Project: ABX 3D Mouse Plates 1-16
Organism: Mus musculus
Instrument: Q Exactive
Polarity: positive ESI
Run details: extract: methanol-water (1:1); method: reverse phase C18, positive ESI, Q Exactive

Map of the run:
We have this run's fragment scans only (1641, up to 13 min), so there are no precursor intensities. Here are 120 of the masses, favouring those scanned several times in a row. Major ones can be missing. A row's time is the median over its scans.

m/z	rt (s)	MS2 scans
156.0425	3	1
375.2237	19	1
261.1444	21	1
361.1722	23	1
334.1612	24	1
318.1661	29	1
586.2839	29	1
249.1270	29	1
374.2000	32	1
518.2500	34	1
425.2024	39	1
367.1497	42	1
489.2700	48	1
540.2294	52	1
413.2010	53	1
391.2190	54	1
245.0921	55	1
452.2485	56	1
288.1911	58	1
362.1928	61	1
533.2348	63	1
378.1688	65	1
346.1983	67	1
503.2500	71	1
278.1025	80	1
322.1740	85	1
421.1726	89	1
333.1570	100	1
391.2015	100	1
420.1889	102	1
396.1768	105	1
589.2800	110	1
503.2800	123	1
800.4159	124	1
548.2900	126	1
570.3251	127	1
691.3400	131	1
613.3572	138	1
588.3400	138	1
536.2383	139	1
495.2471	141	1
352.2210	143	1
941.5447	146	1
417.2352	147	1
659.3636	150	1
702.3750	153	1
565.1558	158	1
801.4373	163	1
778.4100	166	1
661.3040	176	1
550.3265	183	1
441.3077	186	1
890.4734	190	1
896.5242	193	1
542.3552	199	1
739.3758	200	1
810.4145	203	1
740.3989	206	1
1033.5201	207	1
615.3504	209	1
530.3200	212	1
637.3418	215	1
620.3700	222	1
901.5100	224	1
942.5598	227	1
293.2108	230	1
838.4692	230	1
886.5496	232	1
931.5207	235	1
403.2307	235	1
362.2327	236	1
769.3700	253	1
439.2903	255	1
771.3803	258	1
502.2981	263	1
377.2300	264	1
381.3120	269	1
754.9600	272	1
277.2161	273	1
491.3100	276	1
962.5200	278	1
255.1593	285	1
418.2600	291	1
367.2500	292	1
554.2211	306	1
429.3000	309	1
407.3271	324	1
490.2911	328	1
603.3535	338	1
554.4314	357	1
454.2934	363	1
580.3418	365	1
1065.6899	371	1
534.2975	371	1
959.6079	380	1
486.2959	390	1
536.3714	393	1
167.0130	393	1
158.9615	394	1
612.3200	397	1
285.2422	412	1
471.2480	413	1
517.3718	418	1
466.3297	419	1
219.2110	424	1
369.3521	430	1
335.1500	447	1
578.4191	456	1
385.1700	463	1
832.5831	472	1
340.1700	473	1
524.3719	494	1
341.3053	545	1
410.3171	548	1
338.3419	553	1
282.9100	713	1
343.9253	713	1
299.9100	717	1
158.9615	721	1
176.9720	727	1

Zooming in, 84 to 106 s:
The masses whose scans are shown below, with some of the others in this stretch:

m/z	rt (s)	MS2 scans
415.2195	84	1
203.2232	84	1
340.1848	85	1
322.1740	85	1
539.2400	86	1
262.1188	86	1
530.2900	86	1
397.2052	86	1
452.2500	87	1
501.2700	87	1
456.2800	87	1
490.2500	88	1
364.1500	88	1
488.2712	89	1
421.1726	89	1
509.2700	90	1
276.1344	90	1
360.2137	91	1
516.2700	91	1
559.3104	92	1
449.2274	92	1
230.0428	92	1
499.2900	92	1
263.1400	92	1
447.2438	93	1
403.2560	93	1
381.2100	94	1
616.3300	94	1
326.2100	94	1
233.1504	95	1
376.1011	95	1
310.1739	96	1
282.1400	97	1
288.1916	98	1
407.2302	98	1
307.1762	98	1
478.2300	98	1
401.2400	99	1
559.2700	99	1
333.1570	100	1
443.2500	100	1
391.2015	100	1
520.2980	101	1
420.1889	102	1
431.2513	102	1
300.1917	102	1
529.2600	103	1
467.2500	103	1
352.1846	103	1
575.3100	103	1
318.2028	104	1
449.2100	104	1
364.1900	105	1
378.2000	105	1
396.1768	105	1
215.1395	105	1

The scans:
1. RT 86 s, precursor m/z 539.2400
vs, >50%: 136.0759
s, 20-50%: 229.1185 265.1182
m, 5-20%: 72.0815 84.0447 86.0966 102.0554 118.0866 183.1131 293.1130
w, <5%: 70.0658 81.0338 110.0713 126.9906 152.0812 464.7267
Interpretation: Formula candidates: C29H35N2O8+ 0.15. Low-mass fragments fit 136.0759 C8H10NO+, 118.0866 C5H12NO2+, 102.0554 C4H8NO2+, 86.0966 C5H12N+, 84.0447 C4H6NO+, 72.0815 C4H10N+.

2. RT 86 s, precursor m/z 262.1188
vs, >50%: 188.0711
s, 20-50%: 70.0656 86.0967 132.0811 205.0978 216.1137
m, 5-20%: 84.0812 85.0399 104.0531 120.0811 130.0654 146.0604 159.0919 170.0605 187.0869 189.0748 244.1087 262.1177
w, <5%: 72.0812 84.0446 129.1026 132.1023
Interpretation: [M+H]+ of C13H15N3O3; probably Glycyl-tryptophan, NCC(=O)NC(Cc1c[nH]c2ccccc12)C(=O)O or a near isomer. Likely class: Carboxylic acids and derivatives.
Peaks:
  262.1177 = precursor
  244.1087 = C13H14N3O2+ (loss of H2O)
  216.1137 = C12H14N3O+ (loss of CH2O2)
  205.0978 = C11H13N2O2+ (loss of C2H3NO)
  188.0711 = C11H10NO2+ (loss of C2H6N2O)
  187.0869 = C11H11N2O+ (loss of C2H5NO2)
  170.0605 = C11H8NO+ (loss of C2H8N2O2)
  159.0919 = C10H11N2+
  146.0604 = C9H8NO+
  132.0811 = C9H10N+
  130.0654 = C9H8N+
  120.0811 = C8H10N+
  86.0967 = C5H12N+
  85.0399 = C3H5N2O+
  84.0812 = C5H10N+
  84.0446 = C4H6NO+
  72.0812 = C4H10N+
  70.0656 = C4H8N+

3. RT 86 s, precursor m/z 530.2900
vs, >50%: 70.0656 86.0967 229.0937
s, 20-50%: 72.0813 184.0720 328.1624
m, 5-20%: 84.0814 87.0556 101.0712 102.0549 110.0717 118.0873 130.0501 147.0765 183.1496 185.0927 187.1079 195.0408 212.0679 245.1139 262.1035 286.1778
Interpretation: Low-mass fragments fit 147.0765 C5H11N2O3+, 130.0501 C5H8NO3+, 110.0717 C5H8N3+, 102.0549 C4H8NO2+, 101.0712 C4H9N2O+, 87.0556 C3H7N2O+, 86.0967 C5H12N+, 84.0814 C5H10N+, 72.0813 C4H10N+, 70.0656 C4H8N+.

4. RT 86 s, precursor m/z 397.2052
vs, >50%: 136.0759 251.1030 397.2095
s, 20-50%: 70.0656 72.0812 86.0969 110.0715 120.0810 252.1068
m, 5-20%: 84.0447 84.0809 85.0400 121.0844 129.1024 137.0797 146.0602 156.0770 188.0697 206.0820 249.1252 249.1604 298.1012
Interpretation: Low-mass fragments fit 156.0770 C6H10N3O2+, 136.0759 C8H10NO+, 129.1024 C6H13N2O+, 120.0810 C8H10N+, 110.0715 C5H8N3+, 86.0969 C5H12N+, 85.0400 C3H5N2O+, 84.0809 C5H10N+, 84.0447 C4H6NO+, 72.0812 C4H10N+, 70.0656 C4H8N+.

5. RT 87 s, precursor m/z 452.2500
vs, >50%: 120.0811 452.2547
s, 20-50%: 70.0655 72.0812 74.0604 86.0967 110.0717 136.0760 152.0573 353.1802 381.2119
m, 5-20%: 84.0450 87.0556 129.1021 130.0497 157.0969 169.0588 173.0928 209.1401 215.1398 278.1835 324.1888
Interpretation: Low-mass fragments fit 173.0928 C7H13N2O3+, 136.0760 C8H10NO+, 130.0497 C5H8NO3+, 129.1021 C6H13N2O+, 120.0811 C8H10N+, 110.0717 C5H8N3+, 87.0556 C3H7N2O+, 86.0967 C5H12N+, 84.0450 C4H6NO+, 74.0604 C3H8NO+, 72.0812 C4H10N+, 70.0655 C4H8N+.

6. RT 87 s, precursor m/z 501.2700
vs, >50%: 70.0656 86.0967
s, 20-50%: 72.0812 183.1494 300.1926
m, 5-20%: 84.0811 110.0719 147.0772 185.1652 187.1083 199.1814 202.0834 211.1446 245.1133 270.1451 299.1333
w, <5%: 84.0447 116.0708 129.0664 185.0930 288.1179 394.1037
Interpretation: Low-mass fragments fit 147.0772 C5H11N2O3+, 86.0967 C5H12N+, 84.0811 C5H10N+, 72.0812 C4H10N+, 70.0656 C4H8N+.

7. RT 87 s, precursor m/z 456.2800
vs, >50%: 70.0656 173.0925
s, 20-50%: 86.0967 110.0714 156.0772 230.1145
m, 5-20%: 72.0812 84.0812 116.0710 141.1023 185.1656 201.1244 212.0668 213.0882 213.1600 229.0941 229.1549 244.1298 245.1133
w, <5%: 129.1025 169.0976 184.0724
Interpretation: Tentative composition C21H38N5O6+.
Peaks:
  245.1133 = C10H17N2O5+
  244.1298 = C10H18N3O4+
  230.1145 = C9H16N3O4+
  229.1549 = C11H21N2O3+
  229.0941 = C8H13N4O4+
  213.1600 = C11H21N2O2+
  213.0882 = C9H13N2O4+
  212.0668 = C8H10N3O4+
  201.1244 = C9H17N2O3+
  185.1656 = C10H21N2O+
  173.0925 = C7H13N2O3+
  169.0976 = C8H13N2O2+
  156.0772 = C6H10N3O2+
  141.1023 = C7H13N2O+
  129.1025 = C6H13N2O+
  116.0710 = C5H10NO2+
  110.0714 = C5H8N3+
  86.0967 = C5H12N+
  84.0812 = C5H10N+
  72.0812 = C4H10N+
  70.0656 = C4H8N+

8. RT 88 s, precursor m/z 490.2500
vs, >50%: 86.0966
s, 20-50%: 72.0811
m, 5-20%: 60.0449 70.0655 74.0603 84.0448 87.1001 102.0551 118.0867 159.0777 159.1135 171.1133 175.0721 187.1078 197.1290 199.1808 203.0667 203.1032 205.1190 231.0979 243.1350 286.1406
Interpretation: Tentative composition C20H36N5O9+. This ion alone may not settle the call.
Peaks:
  286.1406 = C12H20N3O5+
  243.1350 = C11H19N2O4+
  231.0979 = C9H15N2O5+
  205.1190 = C8H17N2O4+
  203.1032 = C8H15N2O4+
  203.0667 = C7H11N2O5+
  199.1808 = C11H23N2O+
  197.1290 = C10H17N2O2+
  187.1078 = C8H15N2O3+
  175.0721 = C6H11N2O4+
  171.1133 = C8H15N2O2+
  159.1135 = C7H15N2O2+
  118.0867 = C5H12NO2+
  102.0551 = C4H8NO2+
  86.0966 = C5H12N+
  84.0448 = C4H6NO+
  74.0603 = C3H8NO+
  72.0811 = C4H10N+
  70.0655 = C4H8N+
  60.0449 = C2H6NO+

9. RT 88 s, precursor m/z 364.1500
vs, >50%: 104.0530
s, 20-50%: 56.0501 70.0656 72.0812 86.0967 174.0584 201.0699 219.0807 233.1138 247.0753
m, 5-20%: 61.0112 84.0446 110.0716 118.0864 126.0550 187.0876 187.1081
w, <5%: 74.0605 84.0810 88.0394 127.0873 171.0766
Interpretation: Tentative composition C17H22N3O6+. This ion alone may not settle the call.
Peaks:
  247.0753 = C15H9N3O+•
  233.1138 = C9H17N2O5+
  219.0807 = C16H11O+
  201.0699 = C16H9+
  187.1081 = C8H15N2O3+
  187.0876 = C11H11N2O+
  171.0766 = C7H11N2O3+
  127.0873 = C6H11N2O+
  126.0550 = C6H8NO2+
  118.0864 = C5H12NO2+
  110.0716 = C5H8N3+
  88.0394 = C3H6NO2+
  86.0967 = C5H12N+
  84.0810 = C5H10N+
  84.0446 = C4H6NO+
  74.0605 = C3H8NO+
  72.0812 = C4H10N+
  70.0656 = C4H8N+
  56.0501 = C3H6N+

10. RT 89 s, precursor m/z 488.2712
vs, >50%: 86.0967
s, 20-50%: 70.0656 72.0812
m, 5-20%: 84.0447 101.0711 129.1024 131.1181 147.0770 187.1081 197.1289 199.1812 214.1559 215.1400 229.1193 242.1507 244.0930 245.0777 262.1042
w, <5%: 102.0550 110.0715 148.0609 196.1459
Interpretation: Tentative composition C21H38N5O8+.
Peaks:
  262.1042 = C9H16N3O6+
  245.0777 = C9H13N2O6+
  244.0930 = C9H14N3O5+
  242.1507 = C11H20N3O3+
  229.1193 = C10H17N2O4+
  215.1400 = C10H19N2O3+
  214.1559 = C10H20N3O2+
  199.1812 = C11H23N2O+
  197.1289 = C10H17N2O2+
  187.1081 = C8H15N2O3+
  148.0609 = C5H10NO4+
  147.0770 = C5H11N2O3+
  131.1181 = C6H15N2O+
  129.1024 = C6H13N2O+
  110.0715 = C5H8N3+
  102.0550 = C4H8NO2+
  101.0711 = C4H9N2O+
  86.0967 = C5H12N+
  84.0447 = C4H6NO+
  72.0812 = C4H10N+
  70.0656 = C4H8N+

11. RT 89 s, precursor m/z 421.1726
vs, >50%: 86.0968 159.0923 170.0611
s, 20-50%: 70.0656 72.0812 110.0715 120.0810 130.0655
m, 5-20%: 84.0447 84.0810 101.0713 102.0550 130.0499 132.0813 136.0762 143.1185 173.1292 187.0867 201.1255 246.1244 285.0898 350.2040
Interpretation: Low-mass fragments fit 173.1292 C8H17N2O2+, 159.0923 C10H11N2+, 143.1185 C7H15N2O+, 136.0762 C8H10NO+, 132.0813 C9H10N+, 130.0655 C9H8N+, 130.0499 C5H8NO3+, 120.0810 C8H10N+, 110.0715 C5H8N3+, 102.0550 C4H8NO2+, 101.0713 C4H9N2O+, 86.0968 C5H12N+, 84.0810 C5H10N+, 84.0447 C4H6NO+, 72.0812 C4H10N+, 70.0656 C4H8N+.

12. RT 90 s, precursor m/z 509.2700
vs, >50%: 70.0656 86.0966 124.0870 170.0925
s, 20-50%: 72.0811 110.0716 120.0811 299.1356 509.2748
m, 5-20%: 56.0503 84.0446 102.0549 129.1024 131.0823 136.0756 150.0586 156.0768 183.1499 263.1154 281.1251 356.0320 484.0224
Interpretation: Tentative composition C23H37N6O7+. A better scan would help confirm this.
Ranked candidates for C23H36N6O7 [M+H]+:
  CCC(C)C(NC(=O)C1CCCN1)C(=O)NC(CCC(=O)O)C(=O)NC(Cc1cn(C)cn1)C(=O)O (in silico): 0.10
  CC(C)CC(NC(=O)C1CCCN1)C(=O)NC(CCC(=O)O)C(=O)NC(Cc1cn(C)cn1)C(=O)O (in silico): 0.03
  other: 0.87
Peaks:
  509.2748 = precursor
  299.1356 = C12H19N4O5+
  281.1251 = C12H17N4O4+
  183.1499 = C10H19N2O+
  170.0925 = C7H12N3O2+
  156.0768 = C6H10N3O2+
  136.0756 = C8H10NO+
  131.0823 = C5H11N2O2+
  129.1024 = C6H13N2O+
  124.0870 = C6H10N3+
  120.0811 = C8H10N+
  110.0716 = C5H8N3+
  102.0549 = C4H8NO2+
  86.0966 = C5H12N+
  84.0446 = C4H6NO+
  72.0811 = C4H10N+
  70.0656 = C4H8N+
  56.0503 = C3H6N+

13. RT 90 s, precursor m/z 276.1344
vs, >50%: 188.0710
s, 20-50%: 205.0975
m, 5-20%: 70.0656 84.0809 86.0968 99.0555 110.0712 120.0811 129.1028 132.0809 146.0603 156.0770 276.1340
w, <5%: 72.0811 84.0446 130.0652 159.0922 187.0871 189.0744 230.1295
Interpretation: [M+H]+ of C14H17N3O3; probably Alanyl-tryptophan, CC(N)C(=O)NC(Cc1c[nH]c2ccccc12)C(=O)O or a near isomer. Likely class: Carboxylic acids and derivatives.
Peaks:
  276.1340 = precursor
  205.0975 = C11H13N2O2+ (loss of C3H5NO)
  188.0710 = C11H10NO2+ (loss of C3H8N2O)
  159.0922 = C10H11N2+
  156.0770 = C6H10N3O2+
  146.0603 = C9H8NO+
  132.0809 = C9H10N+
  130.0652 = C9H8N+
  129.1028 = C6H13N2O+
  120.0811 = C8H10N+
  110.0712 = C5H8N3+
  99.0555 = C4H7N2O+
  86.0968 = C5H12N+
  84.0809 = C5H10N+
  72.0811 = C4H10N+
  70.0656 = C4H8N+

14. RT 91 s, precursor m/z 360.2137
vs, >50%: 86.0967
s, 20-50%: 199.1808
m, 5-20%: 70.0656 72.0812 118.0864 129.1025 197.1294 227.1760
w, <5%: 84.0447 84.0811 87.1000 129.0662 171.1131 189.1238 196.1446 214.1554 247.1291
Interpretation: Ion C16H30N3O6+, likely [M+H]+ of C16H29N3O6; structure open.
Ranked candidates for C16H29N3O6 [M+H]+:
  Ile-Ile-Asp, CCC(C)C(N)C(=O)NC(C(=O)NC(CC(=O)O)C(=O)O)C(C)CC: 0.11
  Ile-Leu-Asp, CCC(C)C(N)C(=O)NC(CC(C)C)C(=O)NC(CC(=O)O)C(=O)O: 0.09
  Leu-Ile-Asp, CCC(C)C(NC(=O)C(N)CC(C)C)C(=O)NC(CC(=O)O)C(=O)O: 0.08
  Leu-Leu-Asp, CC(C)CC(N)C(=O)NC(CC(C)C)C(=O)NC(CC(=O)O)C(=O)O: 0.06
  other: 0.66
Peaks:
  247.1291 = C10H19N2O5+
  227.1760 = C12H23N2O2+
  199.1808 = C11H23N2O+
  197.1294 = C10H17N2O2+
  196.1446 = C10H18N3O+
  129.1025 = C6H13N2O+
  118.0864 = C5H12NO2+
  86.0967 = C5H12N+
  84.0811 = C5H10N+
  72.0812 = C4H10N+
  70.0656 = C4H8N+

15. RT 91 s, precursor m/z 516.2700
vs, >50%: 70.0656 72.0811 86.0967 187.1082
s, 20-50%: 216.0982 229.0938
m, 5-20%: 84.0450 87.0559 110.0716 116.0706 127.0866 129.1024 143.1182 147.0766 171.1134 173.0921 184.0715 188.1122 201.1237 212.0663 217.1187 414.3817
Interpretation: Formula candidates: C27H38N3O7+ 0.11. Low-mass fragments fit 173.0921 C7H13N2O3+, 171.1134 C8H15N2O2+, 147.0766 C5H11N2O3+, 143.1182 C7H15N2O+, 129.1024 C6H13N2O+, 127.0866 C6H11N2O+, 116.0706 C5H10NO2+, 110.0716 C5H8N3+, 87.0559 C3H7N2O+, 86.0967 C5H12N+, 84.0450 C4H6NO+, 72.0811 C4H10N+, 70.0656 C4H8N+.

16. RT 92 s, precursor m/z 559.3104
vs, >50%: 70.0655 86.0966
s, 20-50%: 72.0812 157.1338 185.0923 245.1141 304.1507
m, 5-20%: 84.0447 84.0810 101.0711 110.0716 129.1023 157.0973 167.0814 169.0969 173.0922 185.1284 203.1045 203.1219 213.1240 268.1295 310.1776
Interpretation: Tentative composition C24H43N6O9+.
Peaks:
  310.1776 = C15H24N3O4+
  304.1507 = C12H22N3O6+
  268.1295 = C12H18N3O4+
  213.1240 = C10H17N2O3+
  203.1045 = C9H11N6+
  185.1284 = C9H17N2O2+
  185.0923 = C8H13N2O3+
  173.0922 = C7H13N2O3+
  169.0969 = C8H13N2O2+
  167.0814 = C8H11N2O2+
  157.1338 = C8H17N2O+
  157.0973 = C7H13N2O2+
  129.1023 = C6H13N2O+
  110.0716 = C5H8N3+
  101.0711 = C4H9N2O+
  86.0966 = C5H12N+
  84.0810 = C5H10N+
  84.0447 = C4H6NO+
  72.0812 = C4H10N+
  70.0655 = C4H8N+

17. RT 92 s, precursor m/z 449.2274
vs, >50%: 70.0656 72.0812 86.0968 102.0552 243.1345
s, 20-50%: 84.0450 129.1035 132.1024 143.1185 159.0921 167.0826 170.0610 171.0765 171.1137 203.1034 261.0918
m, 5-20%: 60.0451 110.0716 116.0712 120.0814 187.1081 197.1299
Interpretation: Low-mass fragments fit 171.0765 C7H11N2O3+, 159.0921 C10H11N2+, 143.1185 C7H15N2O+, 132.1024 C6H14NO2+, 120.0814 C8H10N+, 116.0712 C5H10NO2+, 110.0716 C5H8N3+, 102.0552 C4H8NO2+, 86.0968 C5H12N+, 84.0450 C4H6NO+, 72.0812 C4H10N+, 70.0656 C4H8N+, 60.0451 C2H6NO+.

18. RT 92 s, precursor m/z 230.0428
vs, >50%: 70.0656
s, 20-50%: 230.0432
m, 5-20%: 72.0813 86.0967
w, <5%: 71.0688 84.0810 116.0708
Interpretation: Likely iron adduct ion: FeC9H18OS+. A better scan would help confirm this.

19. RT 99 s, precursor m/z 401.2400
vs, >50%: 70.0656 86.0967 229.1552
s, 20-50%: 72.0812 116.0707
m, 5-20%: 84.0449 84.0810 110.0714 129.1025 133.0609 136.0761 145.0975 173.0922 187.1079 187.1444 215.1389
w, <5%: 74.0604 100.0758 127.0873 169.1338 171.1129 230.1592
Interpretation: Ion C18H33N4O6+, likely [M+H]+ of C18H32N4O6; structure open.
Peaks:
  229.1552 = C11H21N2O3+
  215.1389 = C10H19N2O3+
  187.1444 = C9H19N2O2+
  187.1079 = C8H15N2O3+
  173.0922 = C7H13N2O3+
  171.1129 = C8H15N2O2+
  145.0975 = C6H13N2O2+
  136.0761 = C8H10NO+
  133.0609 = C4H9N2O3+
  129.1025 = C6H13N2O+
  116.0707 = C5H10NO2+
  110.0714 = C5H8N3+
  100.0758 = C5H10NO+
  86.0967 = C5H12N+
  84.0810 = C5H10N+
  84.0449 = C4H6NO+
  74.0604 = C3H8NO+
  72.0812 = C4H10N+
  70.0656 = C4H8N+

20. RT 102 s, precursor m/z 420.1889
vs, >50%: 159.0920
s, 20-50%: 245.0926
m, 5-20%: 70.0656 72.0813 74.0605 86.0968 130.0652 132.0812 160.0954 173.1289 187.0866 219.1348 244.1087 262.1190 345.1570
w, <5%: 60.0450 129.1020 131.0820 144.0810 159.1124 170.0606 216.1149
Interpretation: Ion C19H26N5O6+, likely [M+H]+ of C19H25N5O6; structure open. Likely class: Polypeptides.
Ranked candidates for C19H25N5O6 [M+H]+:
  CC(O)C(N)C(=O)NCC(=O)NC(Cc1c[nH]c2ccccc12)C(=O)NCC(=O)O (in silico): 0.08
  CC(O)C(NC(=O)CN)C(=O)NC(Cc1c[nH]c2ccccc12)C(=O)NCC(=O)O (in silico): 0.03
  other: 0.89
Peaks:
  345.1570 = C17H21N4O4+ (loss of C2H5NO2)
  262.1190 = C13H16N3O3+
  245.0926 = C13H13N2O3+
  244.1087 = C13H14N3O2+
  219.1348 = C9H19N2O4+
  187.0866 = C11H11N2O+
  173.1289 = C8H17N2O2+
  170.0606 = C11H8NO+
  159.0920 = C10H11N2+
  144.0810 = C10H10N+
  132.0812 = C9H10N+
  130.0652 = C9H8N+
  86.0968 = C5H12N+
  74.0605 = C3H8NO+
  72.0813 = C4H10N+
  70.0656 = C4H8N+

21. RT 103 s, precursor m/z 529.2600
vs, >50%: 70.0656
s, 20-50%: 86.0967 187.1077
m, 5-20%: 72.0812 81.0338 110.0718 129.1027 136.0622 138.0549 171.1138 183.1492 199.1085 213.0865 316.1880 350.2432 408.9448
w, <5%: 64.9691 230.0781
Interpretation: Low-mass fragments fit 138.0549 C7H8NO2+, 136.0622 C5H6N5+, 129.1027 C6H13N2O+, 110.0718 C5H8N3+, 86.0967 C5H12N+, 81.0338 C5H5O+, 72.0812 C4H10N+, 70.0656 C4H8N+.

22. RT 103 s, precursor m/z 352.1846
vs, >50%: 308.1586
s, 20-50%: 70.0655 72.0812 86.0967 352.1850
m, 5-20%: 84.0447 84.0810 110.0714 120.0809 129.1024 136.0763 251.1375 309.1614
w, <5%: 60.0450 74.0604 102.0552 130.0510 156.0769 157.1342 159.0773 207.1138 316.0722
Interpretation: Tentative composition C15H27N3NaO5+.
Peaks:
  352.1850 = precursor
  308.1586 = C13H23N3NaO4+ (loss of C2H4O)
  251.1375 = C11H20N2NaO3+
  136.0763 = C8H10NO+
  129.1024 = C6H13N2O+
  120.0809 = C8H10N+
  110.0714 = C5H8N3+
  86.0967 = C5H12N+
  84.0810 = C5H10N+
  84.0447 = C4H6NO+
  72.0812 = C4H10N+
  70.0655 = C4H8N+

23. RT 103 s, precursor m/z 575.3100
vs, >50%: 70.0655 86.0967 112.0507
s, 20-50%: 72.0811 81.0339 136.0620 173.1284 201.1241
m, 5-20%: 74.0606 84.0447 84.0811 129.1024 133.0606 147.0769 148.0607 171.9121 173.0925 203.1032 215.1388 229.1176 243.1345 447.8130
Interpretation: Low-mass fragments fit 173.0925 C7H13N2O3+, 148.0607 C5H10NO4+, 147.0769 C5H11N2O3+, 136.0620 C5H6N5+, 129.1024 C6H13N2O+, 112.0507 C4H6N3O+, 86.0967 C5H12N+, 84.0811 C5H10N+, 84.0447 C4H6NO+, 81.0339 C5H5O+, 74.0606 C3H8NO+, 72.0811 C4H10N+, 70.0655 C4H8N+.

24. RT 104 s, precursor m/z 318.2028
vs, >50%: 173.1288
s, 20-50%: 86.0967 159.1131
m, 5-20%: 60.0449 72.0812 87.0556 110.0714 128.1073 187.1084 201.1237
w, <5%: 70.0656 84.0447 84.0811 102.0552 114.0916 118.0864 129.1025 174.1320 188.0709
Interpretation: Ion C14H28N3O5+, likely [M+H]+ of C14H27N3O5; structure open. Likely class: Carboxylic acids and derivatives.
Ranked candidates for C14H27N3O5 [M+H]+:
  Ser-Val-Ile, CCC(C)C(NC(=O)C(NC(=O)C(N)CO)C(C)C)C(=O)O: 0.20
  Ser-Val-Leu, CC(C)CC(NC(=O)C(NC(=O)C(N)CO)C(C)C)C(=O)O: 0.15
  Ser-Leu-Val, CC(C)CC(NC(=O)C(N)CO)C(=O)NC(C(=O)O)C(C)C: 0.07
  other: 0.58
Peaks:
  201.1237 = C9H17N2O3+
  187.1084 = C8H15N2O3+
  173.1288 = C8H17N2O2+
  159.1131 = C7H15N2O2+
  128.1073 = C7H14NO+
  110.0714 = C5H8N3+
  87.0556 = C3H7N2O+
  86.0967 = C5H12N+
  84.0811 = C5H10N+
  72.0812 = C4H10N+
  70.0656 = C4H8N+
  60.0449 = C2H6NO+

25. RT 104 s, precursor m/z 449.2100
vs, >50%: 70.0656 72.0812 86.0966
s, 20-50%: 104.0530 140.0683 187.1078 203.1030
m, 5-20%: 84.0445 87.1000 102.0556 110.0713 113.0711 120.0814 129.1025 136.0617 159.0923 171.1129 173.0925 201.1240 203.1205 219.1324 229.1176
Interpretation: Low-mass fragments fit 173.0925 C7H13N2O3+, 171.1129 C8H15N2O2+, 159.0923 C10H11N2+, 136.0617 C5H6N5+, 129.1025 C6H13N2O+, 120.0814 C8H10N+, 113.0711 C5H9N2O+, 110.0713 C5H8N3+, 102.0556 C4H8NO2+, 86.0966 C5H12N+, 84.0445 C4H6NO+, 72.0812 C4H10N+, 70.0656 C4H8N+.

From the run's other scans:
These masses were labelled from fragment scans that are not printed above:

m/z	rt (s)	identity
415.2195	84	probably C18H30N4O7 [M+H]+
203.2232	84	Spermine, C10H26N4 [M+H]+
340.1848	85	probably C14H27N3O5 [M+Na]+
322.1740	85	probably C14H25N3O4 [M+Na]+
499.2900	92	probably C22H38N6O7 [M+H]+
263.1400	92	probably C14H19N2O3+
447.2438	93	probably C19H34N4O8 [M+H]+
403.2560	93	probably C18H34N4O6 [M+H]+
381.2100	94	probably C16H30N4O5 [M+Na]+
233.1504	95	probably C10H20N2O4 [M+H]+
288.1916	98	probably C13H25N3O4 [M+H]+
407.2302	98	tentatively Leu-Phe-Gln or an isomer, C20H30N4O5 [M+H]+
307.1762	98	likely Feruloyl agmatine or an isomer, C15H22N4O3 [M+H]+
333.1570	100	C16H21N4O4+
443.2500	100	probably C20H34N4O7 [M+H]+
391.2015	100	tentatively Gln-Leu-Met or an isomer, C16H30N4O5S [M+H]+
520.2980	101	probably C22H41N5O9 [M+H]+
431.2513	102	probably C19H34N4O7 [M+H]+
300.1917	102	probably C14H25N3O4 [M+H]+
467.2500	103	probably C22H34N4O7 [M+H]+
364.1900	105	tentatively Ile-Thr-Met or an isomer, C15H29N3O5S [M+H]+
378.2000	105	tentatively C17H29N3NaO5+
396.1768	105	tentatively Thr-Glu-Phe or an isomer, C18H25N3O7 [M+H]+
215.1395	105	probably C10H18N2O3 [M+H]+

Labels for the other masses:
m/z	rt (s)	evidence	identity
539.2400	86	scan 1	not assigned
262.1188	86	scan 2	likely Glycyl-tryptophan or an isomer, C13H15N3O3 [M+H]+
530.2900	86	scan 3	not assigned
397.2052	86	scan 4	not assigned
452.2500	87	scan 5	not assigned
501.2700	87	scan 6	not assigned
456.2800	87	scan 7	tentatively C21H38N5O6+
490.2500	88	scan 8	tentatively C20H36N5O9+
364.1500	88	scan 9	tentatively C17H22N3O6+
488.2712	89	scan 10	tentatively C21H38N5O8+
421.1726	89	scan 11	not assigned
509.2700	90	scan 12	tentatively C23H37N6O7+
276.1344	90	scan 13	likely Alanyl-tryptophan or an isomer, C14H17N3O3 [M+H]+
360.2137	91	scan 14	probably C16H29N3O6 [M+H]+
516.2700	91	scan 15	not assigned
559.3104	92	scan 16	tentatively C24H43N6O9+
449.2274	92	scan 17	not assigned
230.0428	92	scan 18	probably an iron adduct ion
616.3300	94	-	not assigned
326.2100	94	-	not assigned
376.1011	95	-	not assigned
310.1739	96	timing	probably [M+Na]+ of the molecule that gives 288.1916 (C13H25N3O4)
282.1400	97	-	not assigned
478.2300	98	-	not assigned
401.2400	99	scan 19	probably C18H32N4O6 [M+H]+
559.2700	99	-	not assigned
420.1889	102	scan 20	probably C19H25N5O6 [M+H]+
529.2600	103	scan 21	not assigned
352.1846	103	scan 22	tentatively C15H27N3NaO5+
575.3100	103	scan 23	not assigned
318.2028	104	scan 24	probably C14H27N3O5 [M+H]+
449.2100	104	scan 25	not assigned

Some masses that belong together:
- At 98 s, 2 masses probably come from one molecule, C13H25N3O4: 288.1916 [M+H]+ and 310.1739 [M+Na]+.